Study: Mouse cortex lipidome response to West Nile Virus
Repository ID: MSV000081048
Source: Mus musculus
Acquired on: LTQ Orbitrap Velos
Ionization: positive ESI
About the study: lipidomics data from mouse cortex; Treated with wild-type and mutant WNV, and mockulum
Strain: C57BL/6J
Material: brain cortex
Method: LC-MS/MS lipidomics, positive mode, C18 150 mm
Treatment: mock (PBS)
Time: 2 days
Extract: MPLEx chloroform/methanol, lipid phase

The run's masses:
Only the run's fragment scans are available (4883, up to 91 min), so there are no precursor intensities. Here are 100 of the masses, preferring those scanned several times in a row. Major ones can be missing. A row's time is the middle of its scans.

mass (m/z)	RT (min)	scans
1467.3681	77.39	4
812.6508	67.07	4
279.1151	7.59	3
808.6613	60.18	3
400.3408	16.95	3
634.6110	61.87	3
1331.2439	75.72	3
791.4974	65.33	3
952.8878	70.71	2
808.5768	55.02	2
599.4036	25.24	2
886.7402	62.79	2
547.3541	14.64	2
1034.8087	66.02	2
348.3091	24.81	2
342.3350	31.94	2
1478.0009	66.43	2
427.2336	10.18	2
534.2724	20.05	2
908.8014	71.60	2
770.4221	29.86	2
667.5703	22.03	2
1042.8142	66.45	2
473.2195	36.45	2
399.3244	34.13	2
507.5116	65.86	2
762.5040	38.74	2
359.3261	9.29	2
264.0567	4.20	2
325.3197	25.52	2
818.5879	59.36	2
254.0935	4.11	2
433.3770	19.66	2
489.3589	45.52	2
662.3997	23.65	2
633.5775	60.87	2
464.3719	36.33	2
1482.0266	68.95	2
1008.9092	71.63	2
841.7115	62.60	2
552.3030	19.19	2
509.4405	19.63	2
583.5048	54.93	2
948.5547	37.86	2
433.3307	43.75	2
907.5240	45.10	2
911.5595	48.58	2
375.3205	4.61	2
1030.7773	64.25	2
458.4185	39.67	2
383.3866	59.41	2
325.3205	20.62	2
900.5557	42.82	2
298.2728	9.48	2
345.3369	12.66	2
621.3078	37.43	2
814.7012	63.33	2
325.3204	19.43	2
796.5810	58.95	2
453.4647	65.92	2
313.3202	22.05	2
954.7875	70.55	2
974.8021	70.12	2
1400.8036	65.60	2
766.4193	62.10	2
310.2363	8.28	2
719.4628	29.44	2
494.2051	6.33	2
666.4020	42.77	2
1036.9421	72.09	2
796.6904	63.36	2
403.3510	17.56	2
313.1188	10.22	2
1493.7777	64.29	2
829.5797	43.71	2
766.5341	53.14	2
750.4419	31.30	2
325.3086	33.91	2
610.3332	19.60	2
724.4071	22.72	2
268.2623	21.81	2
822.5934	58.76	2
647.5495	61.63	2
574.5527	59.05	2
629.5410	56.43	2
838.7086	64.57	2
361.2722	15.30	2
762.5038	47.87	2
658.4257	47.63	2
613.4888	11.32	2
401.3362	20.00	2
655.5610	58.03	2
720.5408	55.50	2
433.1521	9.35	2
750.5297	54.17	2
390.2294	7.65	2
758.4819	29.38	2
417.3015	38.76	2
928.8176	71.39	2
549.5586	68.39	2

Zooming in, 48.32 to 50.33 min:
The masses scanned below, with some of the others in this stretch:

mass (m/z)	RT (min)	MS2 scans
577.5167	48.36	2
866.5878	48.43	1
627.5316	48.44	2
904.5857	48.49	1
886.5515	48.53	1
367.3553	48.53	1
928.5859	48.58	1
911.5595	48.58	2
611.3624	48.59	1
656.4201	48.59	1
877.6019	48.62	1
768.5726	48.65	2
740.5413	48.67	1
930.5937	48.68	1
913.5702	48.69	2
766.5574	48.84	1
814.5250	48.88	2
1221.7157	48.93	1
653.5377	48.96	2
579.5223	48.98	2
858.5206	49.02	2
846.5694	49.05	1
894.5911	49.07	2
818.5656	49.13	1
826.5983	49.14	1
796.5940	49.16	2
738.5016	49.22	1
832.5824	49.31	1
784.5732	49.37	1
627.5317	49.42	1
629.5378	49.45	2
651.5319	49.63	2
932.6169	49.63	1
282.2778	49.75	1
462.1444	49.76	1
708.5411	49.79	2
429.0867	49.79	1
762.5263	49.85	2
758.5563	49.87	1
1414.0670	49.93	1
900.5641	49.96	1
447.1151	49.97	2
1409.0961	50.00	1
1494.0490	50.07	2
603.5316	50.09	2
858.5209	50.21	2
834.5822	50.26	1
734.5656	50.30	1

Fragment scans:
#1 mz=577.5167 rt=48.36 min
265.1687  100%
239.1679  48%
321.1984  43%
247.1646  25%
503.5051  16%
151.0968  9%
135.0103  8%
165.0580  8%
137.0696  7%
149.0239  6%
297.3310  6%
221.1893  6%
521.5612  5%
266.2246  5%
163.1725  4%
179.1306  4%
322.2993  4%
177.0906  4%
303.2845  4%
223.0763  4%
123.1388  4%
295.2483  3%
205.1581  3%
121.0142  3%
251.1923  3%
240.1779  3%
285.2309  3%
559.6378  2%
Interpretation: Ion formula C37H69O4+; adduct and structure open. A better scan would help confirm this.

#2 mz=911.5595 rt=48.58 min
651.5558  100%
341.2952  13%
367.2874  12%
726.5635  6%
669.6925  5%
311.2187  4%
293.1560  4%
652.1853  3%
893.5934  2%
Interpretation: Likely formula C49H83O13P ([M+H]+, ion C49H84O13P+). Class: Glycerophospholipids. A better scan would help confirm this.
Peak formulas, by exact mass: 651.5558 = C40H75O6+

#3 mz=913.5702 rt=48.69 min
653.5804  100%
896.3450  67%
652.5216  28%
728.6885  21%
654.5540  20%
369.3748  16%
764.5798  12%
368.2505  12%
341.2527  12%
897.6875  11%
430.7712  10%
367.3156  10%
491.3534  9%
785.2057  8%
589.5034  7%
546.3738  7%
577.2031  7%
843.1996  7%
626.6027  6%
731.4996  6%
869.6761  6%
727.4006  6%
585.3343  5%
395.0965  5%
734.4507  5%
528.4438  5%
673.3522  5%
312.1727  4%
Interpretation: Tentatively the lipid PI 40:6 (C49H83O13P, [M+H]+). The selected precursor is its M+2 isotope peak.

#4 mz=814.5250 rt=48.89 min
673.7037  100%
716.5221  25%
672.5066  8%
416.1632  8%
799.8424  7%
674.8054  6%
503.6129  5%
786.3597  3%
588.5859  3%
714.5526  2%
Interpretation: Tentative composition C47H75NO8P+. The selected precursor is its M+2 isotope peak.

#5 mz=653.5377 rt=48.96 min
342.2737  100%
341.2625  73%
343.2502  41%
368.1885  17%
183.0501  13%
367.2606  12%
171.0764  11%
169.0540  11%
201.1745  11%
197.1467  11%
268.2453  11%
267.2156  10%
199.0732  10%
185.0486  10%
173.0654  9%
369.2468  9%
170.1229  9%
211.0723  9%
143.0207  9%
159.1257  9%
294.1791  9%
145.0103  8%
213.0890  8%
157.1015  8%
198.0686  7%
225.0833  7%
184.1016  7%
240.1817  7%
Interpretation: Tentative composition C43H71O4+. The selected precursor is its M+2 isotope peak.

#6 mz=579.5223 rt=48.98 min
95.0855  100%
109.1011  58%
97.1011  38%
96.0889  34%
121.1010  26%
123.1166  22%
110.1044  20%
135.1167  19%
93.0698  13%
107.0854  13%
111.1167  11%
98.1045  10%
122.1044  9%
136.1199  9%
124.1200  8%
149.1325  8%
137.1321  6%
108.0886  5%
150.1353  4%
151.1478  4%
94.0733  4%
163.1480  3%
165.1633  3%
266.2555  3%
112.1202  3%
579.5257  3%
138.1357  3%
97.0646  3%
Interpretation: Fragments with one fitting formula: 149.1325 C11H17+, 137.1321 C10H17+, 135.1167 C10H15+, 123.1166 C9H15+, 121.1010 C9H13+, 111.1167 C8H15+, 109.1011 C8H13+, 107.0854 C8H11+, 97.1011 C7H13+, 95.0855 C7H11+, 93.0698 C7H9+. Ranked ion formulas (unconfirmed): C39H67N2O+ 0.13.

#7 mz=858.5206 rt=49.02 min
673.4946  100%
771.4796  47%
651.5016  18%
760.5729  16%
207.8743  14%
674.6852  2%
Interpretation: Likely formula C46H78NO10P ([M+Na]+, ion C46H78NNaO10P+). Class: Glycerophospholipids. A better scan would help confirm this.

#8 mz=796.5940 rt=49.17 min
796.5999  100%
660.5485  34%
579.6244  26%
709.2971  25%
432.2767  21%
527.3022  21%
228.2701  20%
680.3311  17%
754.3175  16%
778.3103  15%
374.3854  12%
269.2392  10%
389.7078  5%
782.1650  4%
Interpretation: Tentative composition C42H85NO10P+. The selected precursor is its M+2 isotope peak.

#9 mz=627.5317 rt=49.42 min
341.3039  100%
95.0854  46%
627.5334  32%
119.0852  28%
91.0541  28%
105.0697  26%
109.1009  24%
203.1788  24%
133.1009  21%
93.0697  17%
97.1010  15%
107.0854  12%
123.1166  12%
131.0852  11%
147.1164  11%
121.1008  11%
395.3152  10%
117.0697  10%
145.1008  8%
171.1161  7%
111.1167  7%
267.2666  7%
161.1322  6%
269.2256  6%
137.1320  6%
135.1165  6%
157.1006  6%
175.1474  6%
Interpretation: Tentative composition C41H71O4+.
Peak formulas, by exact mass: 627.5334 = precursor; 395.3152 = C24H43O4+; 341.3039 = C21H41O3+; 269.2256 = C20H29+; 267.2666 = C18H35O+; 203.1788 = C15H23+; 175.1474 = C13H19+; 171.1161 = C13H15+; 161.1322 = C12H17+; 157.1006 = C12H13+; 147.1164 = C11H15+; 145.1008 = C11H13+; 137.1320 = C10H17+; 135.1165 = C10H15+; 133.1009 = C10H13+; 131.0852 = C10H11+; 123.1166 = C9H15+; 121.1008 = C9H13+; 119.0852 = C9H11+; 117.0697 = C9H9+; 111.1167 = C8H15+; 109.1009 = C8H13+; 107.0854 = C8H11+; 105.0697 = C8H9+; 97.1010 = C7H13+; 95.0854 = C7H11+; 93.0697 = C7H9+; 91.0541 = C7H7+

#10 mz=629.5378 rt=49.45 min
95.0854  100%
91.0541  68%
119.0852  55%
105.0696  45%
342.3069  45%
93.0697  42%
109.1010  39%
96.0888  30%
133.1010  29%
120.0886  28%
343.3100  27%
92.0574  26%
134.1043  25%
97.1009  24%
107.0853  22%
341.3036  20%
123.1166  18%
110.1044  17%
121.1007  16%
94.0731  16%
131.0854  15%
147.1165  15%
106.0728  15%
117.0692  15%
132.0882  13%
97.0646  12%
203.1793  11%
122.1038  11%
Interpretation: Tentative composition C41H71O4+.

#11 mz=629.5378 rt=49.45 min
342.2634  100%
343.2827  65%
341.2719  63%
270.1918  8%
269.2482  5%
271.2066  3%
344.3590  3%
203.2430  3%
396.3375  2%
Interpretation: Tentative composition C41H71O4+. The selected precursor is its M+2 isotope peak.

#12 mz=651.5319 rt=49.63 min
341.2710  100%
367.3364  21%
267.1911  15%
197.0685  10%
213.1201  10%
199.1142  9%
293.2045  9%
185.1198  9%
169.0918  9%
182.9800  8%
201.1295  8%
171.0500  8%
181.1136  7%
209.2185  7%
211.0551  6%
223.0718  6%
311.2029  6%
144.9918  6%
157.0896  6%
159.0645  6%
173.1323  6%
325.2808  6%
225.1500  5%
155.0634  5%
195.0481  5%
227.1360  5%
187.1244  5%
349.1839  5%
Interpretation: Ion formula C43H71O4+; adduct and structure open. A better scan would help confirm this.

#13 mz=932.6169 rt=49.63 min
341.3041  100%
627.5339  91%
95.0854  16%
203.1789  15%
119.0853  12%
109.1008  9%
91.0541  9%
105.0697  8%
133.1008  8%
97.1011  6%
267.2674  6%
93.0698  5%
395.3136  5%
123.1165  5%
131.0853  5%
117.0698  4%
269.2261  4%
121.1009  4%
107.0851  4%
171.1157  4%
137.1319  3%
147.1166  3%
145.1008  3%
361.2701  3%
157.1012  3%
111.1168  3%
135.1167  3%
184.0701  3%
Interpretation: Fragments with one fitting formula: 133.1008 C10H13+, 119.0853 C9H11+, 109.1008 C8H13+, 105.0697 C8H9+, 97.1011 C7H13+, 95.0854 C7H11+, 93.0698 C7H9+, 91.0541 C7H7+.

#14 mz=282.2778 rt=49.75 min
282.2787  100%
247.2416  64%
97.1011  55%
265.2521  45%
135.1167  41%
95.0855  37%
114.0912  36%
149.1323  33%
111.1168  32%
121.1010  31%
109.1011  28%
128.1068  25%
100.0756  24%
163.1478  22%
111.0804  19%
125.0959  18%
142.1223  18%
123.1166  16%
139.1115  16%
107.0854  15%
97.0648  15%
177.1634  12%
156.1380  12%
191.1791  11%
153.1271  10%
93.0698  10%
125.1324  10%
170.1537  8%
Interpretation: Tentatively the lipid FA 18:1 amide (C18H35NO, [M+H]+).
Peak formulas, by exact mass: 282.2787 = precursor; 265.2521 = C18H33O+; 247.2416 = C18H31+; 170.1537 = C10H20NO+; 156.1380 = C9H18NO+; 153.1271 = C10H17O+; 149.1323 = C11H17+; 142.1223 = C8H16NO+; 139.1115 = C9H15O+; 135.1167 = C10H15+; 128.1068 = C7H14NO+; 125.1324 = C9H17+; 125.0959 = C8H13O+; 123.1166 = C9H15+; 121.1010 = C9H13+; 114.0912 = C6H12NO+; 111.1168 = C8H15+; 111.0804 = C7H11O+; 109.1011 = C8H13+; 107.0854 = C8H11+; 100.0756 = C5H10NO+; 97.1011 = C7H13+; 97.0648 = C6H9O+; 95.0855 = C7H11+; 93.0698 = C7H9+

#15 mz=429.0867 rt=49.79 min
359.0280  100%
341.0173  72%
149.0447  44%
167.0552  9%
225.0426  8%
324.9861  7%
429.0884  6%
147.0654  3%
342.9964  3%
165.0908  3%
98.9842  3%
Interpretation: Likely siloxane background ion.

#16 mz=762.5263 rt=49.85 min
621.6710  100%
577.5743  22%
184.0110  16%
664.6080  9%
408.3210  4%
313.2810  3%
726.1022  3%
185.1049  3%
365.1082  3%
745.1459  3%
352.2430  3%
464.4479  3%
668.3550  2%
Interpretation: Ion formula C40H77NO10P+; adduct and structure open. A better scan would help confirm this. Much of the strong signal is not assigned to this ion.

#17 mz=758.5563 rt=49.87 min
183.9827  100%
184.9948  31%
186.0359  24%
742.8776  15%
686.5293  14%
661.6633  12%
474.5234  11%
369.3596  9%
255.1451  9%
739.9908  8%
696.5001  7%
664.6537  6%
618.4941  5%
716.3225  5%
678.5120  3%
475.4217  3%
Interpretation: Ranked ion formulas (unconfirmed): C42H82NO6P2+ 0.08.

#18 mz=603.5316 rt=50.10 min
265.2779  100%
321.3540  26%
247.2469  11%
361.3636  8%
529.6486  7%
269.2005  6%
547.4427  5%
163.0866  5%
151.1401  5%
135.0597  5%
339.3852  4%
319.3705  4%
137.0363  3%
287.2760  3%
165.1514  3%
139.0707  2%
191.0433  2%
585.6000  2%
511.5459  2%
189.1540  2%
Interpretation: Tentative composition C39H71O4+.

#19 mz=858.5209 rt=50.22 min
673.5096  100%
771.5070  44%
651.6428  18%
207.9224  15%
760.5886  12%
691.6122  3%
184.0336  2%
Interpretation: Tentatively the lipid PS 40:6 (C46H78NO10P, [M+Na]+). This ion alone may not settle the call.

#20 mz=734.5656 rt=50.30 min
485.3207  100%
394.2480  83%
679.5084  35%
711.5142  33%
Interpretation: Tentatively the lipid PE 35:0 (C40H80NO8P, [M+H]+).
Peak formulas, by exact mass: 485.3207 = C23H50O8P+; 394.2480 = C22H37NO3P+

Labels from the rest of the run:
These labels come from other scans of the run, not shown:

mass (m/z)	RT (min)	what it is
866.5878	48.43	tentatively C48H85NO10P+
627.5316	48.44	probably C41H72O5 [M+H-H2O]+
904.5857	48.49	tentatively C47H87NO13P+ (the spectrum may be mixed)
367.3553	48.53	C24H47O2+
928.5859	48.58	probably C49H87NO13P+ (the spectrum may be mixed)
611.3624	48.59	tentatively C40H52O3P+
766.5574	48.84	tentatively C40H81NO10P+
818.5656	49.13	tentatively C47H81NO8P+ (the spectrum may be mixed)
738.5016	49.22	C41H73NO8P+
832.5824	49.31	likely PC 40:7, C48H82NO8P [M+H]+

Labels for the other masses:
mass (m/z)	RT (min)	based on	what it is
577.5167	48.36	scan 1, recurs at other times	probably C37H69O4+ (perhaps background, or a peak's tail)
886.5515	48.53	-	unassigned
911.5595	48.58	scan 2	probably C49H83O13P [M+H]+
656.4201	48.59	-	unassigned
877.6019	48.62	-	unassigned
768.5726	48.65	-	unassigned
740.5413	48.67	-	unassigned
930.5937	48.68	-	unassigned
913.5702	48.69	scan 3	perhaps an isotope peak of C49H84O13P+
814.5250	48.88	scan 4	perhaps an isotope peak of C47H75NO8P+
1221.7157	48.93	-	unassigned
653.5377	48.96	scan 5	perhaps an isotope peak of C43H71O4+
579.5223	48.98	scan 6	unassigned
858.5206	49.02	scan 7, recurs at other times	probably C46H78NO10P [M+Na]+ (perhaps background, or a peak's tail)
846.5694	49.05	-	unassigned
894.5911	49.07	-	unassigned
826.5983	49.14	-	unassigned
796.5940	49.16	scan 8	perhaps an isotope peak of C42H85NO10P+
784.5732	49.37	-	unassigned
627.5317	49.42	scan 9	tentatively C41H71O4+
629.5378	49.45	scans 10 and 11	perhaps an isotope peak of C41H71O4+
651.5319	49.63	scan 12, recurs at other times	probably C43H71O4+ (perhaps background, or a peak's tail)
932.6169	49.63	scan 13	unassigned
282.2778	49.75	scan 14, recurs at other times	tentatively FA 18:1 amide, C18H35NO [M+H]+, usually a lab contaminant (perhaps background, or a peak's tail)
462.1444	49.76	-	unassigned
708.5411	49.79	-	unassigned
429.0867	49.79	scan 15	probably a siloxane background ion
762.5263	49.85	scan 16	probably C40H77NO10P+ (the spectrum may be mixed)
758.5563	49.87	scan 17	unassigned
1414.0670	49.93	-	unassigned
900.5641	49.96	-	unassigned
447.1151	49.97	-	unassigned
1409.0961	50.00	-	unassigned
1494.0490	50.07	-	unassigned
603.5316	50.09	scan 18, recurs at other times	tentatively C39H71O4+ (perhaps background, or a peak's tail)
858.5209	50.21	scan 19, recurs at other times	tentatively PS 40:6, C46H78NO10P [M+Na]+ (perhaps background, or a peak's tail)
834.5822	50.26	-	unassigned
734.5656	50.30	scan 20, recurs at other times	tentatively PE 35:0, C40H80NO8P [M+H]+ (perhaps background, or a peak's tail)